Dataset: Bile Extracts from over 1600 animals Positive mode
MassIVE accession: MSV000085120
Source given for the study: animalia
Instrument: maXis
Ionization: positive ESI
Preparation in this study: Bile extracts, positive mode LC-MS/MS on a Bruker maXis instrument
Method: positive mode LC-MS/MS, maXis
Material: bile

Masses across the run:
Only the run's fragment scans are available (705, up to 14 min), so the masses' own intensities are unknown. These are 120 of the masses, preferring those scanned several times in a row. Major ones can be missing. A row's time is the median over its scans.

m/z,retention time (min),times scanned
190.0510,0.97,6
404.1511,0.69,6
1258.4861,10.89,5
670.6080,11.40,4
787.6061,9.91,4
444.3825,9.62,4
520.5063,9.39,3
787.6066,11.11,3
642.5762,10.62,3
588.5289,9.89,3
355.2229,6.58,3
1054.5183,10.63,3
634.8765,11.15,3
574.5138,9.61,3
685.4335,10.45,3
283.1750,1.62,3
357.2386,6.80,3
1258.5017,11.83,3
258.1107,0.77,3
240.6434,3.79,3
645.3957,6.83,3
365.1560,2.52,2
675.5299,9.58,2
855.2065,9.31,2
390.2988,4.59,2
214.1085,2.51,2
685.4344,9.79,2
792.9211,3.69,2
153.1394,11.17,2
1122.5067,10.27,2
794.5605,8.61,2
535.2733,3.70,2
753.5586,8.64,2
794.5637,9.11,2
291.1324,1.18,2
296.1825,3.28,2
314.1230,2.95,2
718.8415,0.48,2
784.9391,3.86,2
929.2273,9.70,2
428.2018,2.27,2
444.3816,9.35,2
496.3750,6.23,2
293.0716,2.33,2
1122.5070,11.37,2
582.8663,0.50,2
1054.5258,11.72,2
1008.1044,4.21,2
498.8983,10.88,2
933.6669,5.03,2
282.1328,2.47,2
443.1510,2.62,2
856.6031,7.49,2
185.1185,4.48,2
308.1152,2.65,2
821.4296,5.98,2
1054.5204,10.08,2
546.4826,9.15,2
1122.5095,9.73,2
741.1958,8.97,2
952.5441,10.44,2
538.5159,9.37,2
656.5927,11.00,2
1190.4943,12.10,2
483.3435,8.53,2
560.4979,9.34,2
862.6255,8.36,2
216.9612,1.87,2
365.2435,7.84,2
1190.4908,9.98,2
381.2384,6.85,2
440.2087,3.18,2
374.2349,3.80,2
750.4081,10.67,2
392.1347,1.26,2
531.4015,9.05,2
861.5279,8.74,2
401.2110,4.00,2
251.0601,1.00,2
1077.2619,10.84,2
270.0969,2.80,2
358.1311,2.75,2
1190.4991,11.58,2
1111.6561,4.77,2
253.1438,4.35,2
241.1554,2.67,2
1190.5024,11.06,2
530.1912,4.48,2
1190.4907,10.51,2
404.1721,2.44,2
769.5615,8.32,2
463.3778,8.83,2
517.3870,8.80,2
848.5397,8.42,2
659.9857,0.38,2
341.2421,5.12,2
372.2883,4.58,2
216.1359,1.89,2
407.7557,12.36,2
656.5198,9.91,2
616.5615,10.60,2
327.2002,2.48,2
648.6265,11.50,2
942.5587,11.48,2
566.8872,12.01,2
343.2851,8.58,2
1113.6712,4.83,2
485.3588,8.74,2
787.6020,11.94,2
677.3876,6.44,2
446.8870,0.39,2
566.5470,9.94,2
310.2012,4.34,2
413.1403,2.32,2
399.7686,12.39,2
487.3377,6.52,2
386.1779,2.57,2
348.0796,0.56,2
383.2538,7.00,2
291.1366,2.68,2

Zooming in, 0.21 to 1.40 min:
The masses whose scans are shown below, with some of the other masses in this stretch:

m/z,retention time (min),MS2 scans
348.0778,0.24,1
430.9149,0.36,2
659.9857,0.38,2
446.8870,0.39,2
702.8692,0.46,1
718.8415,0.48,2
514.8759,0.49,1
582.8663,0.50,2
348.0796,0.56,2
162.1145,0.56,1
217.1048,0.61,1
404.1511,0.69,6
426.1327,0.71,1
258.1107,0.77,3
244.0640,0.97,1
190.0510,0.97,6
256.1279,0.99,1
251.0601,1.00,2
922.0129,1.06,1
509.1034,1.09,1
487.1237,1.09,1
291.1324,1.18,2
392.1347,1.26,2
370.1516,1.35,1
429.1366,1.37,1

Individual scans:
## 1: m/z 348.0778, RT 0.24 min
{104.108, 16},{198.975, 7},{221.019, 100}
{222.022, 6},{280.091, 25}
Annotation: Formula only (level 4): C16H14FN3O3S, [M+H]+.

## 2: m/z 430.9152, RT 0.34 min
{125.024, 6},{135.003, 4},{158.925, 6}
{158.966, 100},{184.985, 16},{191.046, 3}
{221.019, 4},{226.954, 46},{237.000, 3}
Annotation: Reads as salt cluster ion. A better scan would help confirm this.

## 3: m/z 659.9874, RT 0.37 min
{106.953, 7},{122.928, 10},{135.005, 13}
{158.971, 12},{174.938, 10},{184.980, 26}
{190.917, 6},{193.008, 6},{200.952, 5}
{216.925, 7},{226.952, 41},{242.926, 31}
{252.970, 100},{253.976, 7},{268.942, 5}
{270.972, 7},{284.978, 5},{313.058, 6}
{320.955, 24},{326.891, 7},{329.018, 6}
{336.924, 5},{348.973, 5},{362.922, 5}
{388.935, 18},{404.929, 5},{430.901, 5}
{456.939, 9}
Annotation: Reads as inorganic or metal-containing ion. A better scan would help confirm this.

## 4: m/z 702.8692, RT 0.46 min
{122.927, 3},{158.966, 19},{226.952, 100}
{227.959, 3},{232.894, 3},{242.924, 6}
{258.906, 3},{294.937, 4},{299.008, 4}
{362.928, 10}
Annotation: Likely salt cluster ion: C10O10F15Na6+.

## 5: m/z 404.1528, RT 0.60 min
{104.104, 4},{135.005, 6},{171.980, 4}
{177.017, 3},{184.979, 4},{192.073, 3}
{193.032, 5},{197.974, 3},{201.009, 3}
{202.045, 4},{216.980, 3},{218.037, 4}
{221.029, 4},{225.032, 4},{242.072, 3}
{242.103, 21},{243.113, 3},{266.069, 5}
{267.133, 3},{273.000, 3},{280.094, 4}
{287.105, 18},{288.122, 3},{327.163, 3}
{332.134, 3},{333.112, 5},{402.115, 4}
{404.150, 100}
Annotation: The ion is C15H27NNaO10+. A better scan would help confirm this.

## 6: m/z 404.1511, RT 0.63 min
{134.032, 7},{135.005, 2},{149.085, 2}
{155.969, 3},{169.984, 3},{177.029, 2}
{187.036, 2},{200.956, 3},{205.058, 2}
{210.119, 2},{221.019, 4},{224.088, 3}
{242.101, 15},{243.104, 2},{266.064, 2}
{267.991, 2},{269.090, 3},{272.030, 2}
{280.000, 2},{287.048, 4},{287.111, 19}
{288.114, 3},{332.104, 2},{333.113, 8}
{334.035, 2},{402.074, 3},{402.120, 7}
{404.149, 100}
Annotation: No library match. Formula: undetermined. Mass differences fit C6H10O5 to 242.101, C6H12O6 to 224.088.

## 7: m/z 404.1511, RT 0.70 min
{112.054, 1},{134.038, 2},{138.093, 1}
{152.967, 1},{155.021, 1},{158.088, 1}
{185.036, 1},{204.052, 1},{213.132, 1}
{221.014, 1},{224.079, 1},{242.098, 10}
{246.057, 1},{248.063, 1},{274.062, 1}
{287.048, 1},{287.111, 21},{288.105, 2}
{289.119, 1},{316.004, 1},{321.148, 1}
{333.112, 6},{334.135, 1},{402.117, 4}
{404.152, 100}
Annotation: Likely formula C15H27NO10 ([M+Na]+, ion C15H27NNaO10+).
Chance of each structure for C15H27NO10 [M+Na]+: CC(C)(COC1OC(CO)C(O)C(O)C1O)C(O)C(=O)NCCC(=O)O 17%; other 83%
Annotated peaks: 224.079: C7H14NO7+; 242.098: C9H17NNaO5+; 288.105: C10H19NNaO7+; 404.152: C15H27NNaO10+ (precursor)

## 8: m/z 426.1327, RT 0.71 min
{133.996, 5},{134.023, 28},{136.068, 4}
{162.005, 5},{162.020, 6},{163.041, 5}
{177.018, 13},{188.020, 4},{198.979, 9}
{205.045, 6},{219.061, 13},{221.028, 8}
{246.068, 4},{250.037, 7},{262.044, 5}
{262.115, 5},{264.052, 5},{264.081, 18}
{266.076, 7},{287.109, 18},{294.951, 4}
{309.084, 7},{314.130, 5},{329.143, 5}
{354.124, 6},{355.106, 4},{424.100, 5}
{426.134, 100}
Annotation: Comes out with scan 7, and the two masses fit one molecule, C15H27NO10, as [M+Na]+ there and [M+2Na-H]+ here. Going by this scan only: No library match. Ranked ion formulas (unconfirmed): C18H24N3O7S+, score 0.10. Mass differences fit C6H10O5 to 264.081.

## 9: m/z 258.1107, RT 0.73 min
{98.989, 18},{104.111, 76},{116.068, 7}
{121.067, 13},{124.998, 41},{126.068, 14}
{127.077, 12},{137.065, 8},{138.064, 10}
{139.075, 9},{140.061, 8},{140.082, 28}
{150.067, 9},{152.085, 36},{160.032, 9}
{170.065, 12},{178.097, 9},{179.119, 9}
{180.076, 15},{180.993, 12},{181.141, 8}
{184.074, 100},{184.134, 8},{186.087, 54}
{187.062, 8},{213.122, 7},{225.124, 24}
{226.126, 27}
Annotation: Tentative composition C8H21NO6P+.

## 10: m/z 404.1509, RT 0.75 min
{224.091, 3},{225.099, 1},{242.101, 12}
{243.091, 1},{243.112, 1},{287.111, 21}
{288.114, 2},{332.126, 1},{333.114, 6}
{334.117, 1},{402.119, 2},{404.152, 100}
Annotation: Likely formula C15H27NO10 ([M+Na]+, ion C15H27NNaO10+).
Chance of each structure for C15H27NO10 [M+Na]+: CC(C)(COC1OC(CO)C(O)C(O)C1O)C(O)C(=O)NCCC(=O)O 19%; other 81%
Annotated peaks: 224.091: C9H15NNaO4+; 242.101: C9H17NNaO5+; 333.114: C12H22NaO9+ (loss of C3H5NO); 404.152: C15H27NNaO10+ (precursor)

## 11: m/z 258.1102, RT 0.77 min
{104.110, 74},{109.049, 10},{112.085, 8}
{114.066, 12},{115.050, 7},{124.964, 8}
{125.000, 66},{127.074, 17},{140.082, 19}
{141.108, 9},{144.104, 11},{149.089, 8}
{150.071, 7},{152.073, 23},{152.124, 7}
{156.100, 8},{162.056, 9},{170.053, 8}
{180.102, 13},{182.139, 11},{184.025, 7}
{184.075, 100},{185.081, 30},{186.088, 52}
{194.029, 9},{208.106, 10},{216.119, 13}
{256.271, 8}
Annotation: Tentative composition C8H21NO6P+.

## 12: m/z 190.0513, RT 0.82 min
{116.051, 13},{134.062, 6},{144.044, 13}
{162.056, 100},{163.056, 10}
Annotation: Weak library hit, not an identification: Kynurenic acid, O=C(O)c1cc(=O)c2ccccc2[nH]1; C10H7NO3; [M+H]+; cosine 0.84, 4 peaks. Formula: undetermined. Mass differences fit C2H2O3 to 116.051. Small ions: 116.051 C8H6N+.

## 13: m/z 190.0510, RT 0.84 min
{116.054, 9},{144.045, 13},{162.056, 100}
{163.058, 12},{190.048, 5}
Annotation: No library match. Ranked ion formulas (unconfirmed): C10H8NO3+, score 0.42.

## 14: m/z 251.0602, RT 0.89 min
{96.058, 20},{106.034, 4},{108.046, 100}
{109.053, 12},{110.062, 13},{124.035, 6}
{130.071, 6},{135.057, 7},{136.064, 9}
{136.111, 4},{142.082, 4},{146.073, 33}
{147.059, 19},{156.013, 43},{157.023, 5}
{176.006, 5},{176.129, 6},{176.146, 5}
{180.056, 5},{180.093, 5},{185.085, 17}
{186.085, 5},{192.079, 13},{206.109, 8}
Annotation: Tentatively Sulfadiazine, Nc1ccc(S(=O)(=O)Nc2ncccn2)cc1 (C10H10N4O2S, [M+H]+).
Chance of each structure for C10H10N4O2S [M+H]+: Sulfadiazine, Nc1ccc(S(=O)(=O)Nc2ncccn2)cc1 70%; 4-amino-N-pyrazin-2-ylbenzenesulfonamide, Nc1ccc(S(=O)(=O)Nc2cnccn2)cc1 16%; other 14%
Annotated peaks: 108.046: C6H6NO+; 135.057: C7H7N2O+; 146.073: C8H8N3+; 156.013: C6H6NO2S+ (loss of C4H5N3); 185.085: C10H9N4+ (loss of H2O2S); 192.079: C9H10N3O2+ (loss of CHNS)

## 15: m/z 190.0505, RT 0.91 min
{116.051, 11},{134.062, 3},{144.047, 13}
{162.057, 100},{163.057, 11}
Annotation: [M+H]+ of C10H7NO3, probably Kynurenic acid, O=C(O)c1cc(=O)c2ccccc2[nH]1. Class: Quinolines and derivatives.
Chance of each structure for C10H7NO3 [M+H]+: Kynurenic acid, O=C(O)c1cc(=O)c2ccccc2[nH]1 80%; 8-hydroxy-2-quinolinecarboxylic acid, O=C(O)c1ccc2cccc(O)c2n1 5%; other 15%
Annotated peaks: 116.051: C8H6N+ (loss of C2H2O3); 162.057: C9H8NO2+ (loss of CO)

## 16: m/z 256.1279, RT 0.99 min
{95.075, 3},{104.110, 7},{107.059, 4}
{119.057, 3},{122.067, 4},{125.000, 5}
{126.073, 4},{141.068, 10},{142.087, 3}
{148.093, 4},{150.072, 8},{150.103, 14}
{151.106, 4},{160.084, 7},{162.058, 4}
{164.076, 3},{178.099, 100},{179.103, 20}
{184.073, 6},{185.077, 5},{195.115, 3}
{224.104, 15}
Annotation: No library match. Ranked ion formulas (unconfirmed): C11H18N3O4+, score 0.22. Mass differences fit CH4O to 224.104.

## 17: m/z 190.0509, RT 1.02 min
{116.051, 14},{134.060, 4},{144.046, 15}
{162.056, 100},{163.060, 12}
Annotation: [M+H]+ of C10H7NO3, probably Kynurenic acid, O=C(O)c1cc(=O)c2ccccc2[nH]1.
Chance of each structure for C10H7NO3 [M+H]+: Kynurenic acid, O=C(O)c1cc(=O)c2ccccc2[nH]1 80%; 8-hydroxy-2-quinolinecarboxylic acid, O=C(O)c1ccc2cccc(O)c2n1 5%; other 15%
Annotated peaks: 116.051: C8H6N+ (loss of C2H2O3); 134.060: C8H8NO+ (loss of C2O2); 144.046: C9H6NO+ (loss of CH2O2); 162.056: C9H8NO2+ (loss of CO)

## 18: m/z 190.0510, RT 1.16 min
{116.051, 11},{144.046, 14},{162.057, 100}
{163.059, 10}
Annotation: [M+H]+ of C10H7NO3, probably Kynurenic acid, O=C(O)c1cc(=O)c2ccccc2[nH]1.
Chance of each structure for C10H7NO3 [M+H]+: Kynurenic acid, O=C(O)c1cc(=O)c2ccccc2[nH]1 80%; 8-hydroxy-2-quinolinecarboxylic acid, O=C(O)c1ccc2cccc(O)c2n1 5%; other 15%
Annotated peaks: 116.051: C8H6N+ (loss of C2H2O3); 144.046: C9H6NO+ (loss of CH2O2); 162.057: C9H8NO2+ (loss of CO)

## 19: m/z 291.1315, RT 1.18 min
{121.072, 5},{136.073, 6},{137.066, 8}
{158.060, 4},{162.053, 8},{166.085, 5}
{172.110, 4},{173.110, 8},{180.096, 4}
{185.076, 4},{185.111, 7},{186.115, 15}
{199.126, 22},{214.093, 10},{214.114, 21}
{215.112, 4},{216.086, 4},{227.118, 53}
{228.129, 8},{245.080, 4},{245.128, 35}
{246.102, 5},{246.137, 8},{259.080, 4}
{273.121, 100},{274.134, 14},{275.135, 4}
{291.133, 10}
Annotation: Tentative composition C15H19N2O4+. A better scan would help confirm this.

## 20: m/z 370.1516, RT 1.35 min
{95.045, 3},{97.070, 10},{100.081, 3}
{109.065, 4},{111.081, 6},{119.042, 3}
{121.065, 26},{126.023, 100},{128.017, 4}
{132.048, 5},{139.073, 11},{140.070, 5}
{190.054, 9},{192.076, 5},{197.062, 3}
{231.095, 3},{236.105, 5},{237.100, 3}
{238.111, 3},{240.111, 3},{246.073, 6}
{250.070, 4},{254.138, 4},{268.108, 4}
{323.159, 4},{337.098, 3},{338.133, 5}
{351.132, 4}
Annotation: Tentative composition C17H24NO8+. A better scan would help confirm this. Some main peaks are unassigned, so the spectrum may be mixed.

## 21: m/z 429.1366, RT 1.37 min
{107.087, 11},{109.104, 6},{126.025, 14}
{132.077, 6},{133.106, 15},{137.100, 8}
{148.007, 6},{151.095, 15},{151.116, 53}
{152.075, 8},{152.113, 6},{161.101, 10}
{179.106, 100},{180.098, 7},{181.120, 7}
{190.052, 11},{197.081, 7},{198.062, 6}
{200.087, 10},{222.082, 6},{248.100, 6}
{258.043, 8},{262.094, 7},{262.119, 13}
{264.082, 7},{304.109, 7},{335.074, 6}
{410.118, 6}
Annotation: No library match. Ranked ion formulas (unconfirmed): C22H20F3N4S+, score 0.20. Small ions: 107.087 C8H11+.

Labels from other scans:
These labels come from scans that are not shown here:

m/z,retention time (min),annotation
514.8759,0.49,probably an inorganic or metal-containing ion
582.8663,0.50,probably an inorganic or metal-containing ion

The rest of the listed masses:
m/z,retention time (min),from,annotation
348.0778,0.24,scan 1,probably C16H14FN3O3S [M+H]+
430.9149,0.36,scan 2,probably a salt cluster ion
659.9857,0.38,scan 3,probably an inorganic or metal-containing ion
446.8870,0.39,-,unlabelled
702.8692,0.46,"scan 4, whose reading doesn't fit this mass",unlabelled
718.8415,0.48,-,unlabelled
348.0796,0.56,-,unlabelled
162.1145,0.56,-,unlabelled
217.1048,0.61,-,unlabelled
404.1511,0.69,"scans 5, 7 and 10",probably C15H27NO10 [M+Na]+
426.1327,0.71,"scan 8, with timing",probably [M+2Na-H]+ of the molecule that gives 404.1511 (C15H27NO10)
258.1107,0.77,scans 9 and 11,tentatively C8H21NO6P+
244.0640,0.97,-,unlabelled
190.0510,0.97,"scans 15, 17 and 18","likely Kynurenic acid, C10H7NO3 [M+H]+"
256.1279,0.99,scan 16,unlabelled
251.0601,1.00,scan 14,"tentatively Sulfadiazine, C10H10N4O2S [M+H]+, often an added standard"
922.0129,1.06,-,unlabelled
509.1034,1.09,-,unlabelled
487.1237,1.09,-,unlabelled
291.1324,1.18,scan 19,tentatively C15H19N2O4+
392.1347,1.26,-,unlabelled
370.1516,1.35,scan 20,tentatively C17H24NO8+ (the spectrum may be mixed)
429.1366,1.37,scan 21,unlabelled

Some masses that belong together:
- At 0.69 min, 2 masses probably come from one molecule, C15H27NO10: 404.1511 [M+Na]+ and 426.1327 [M+2Na-H]+.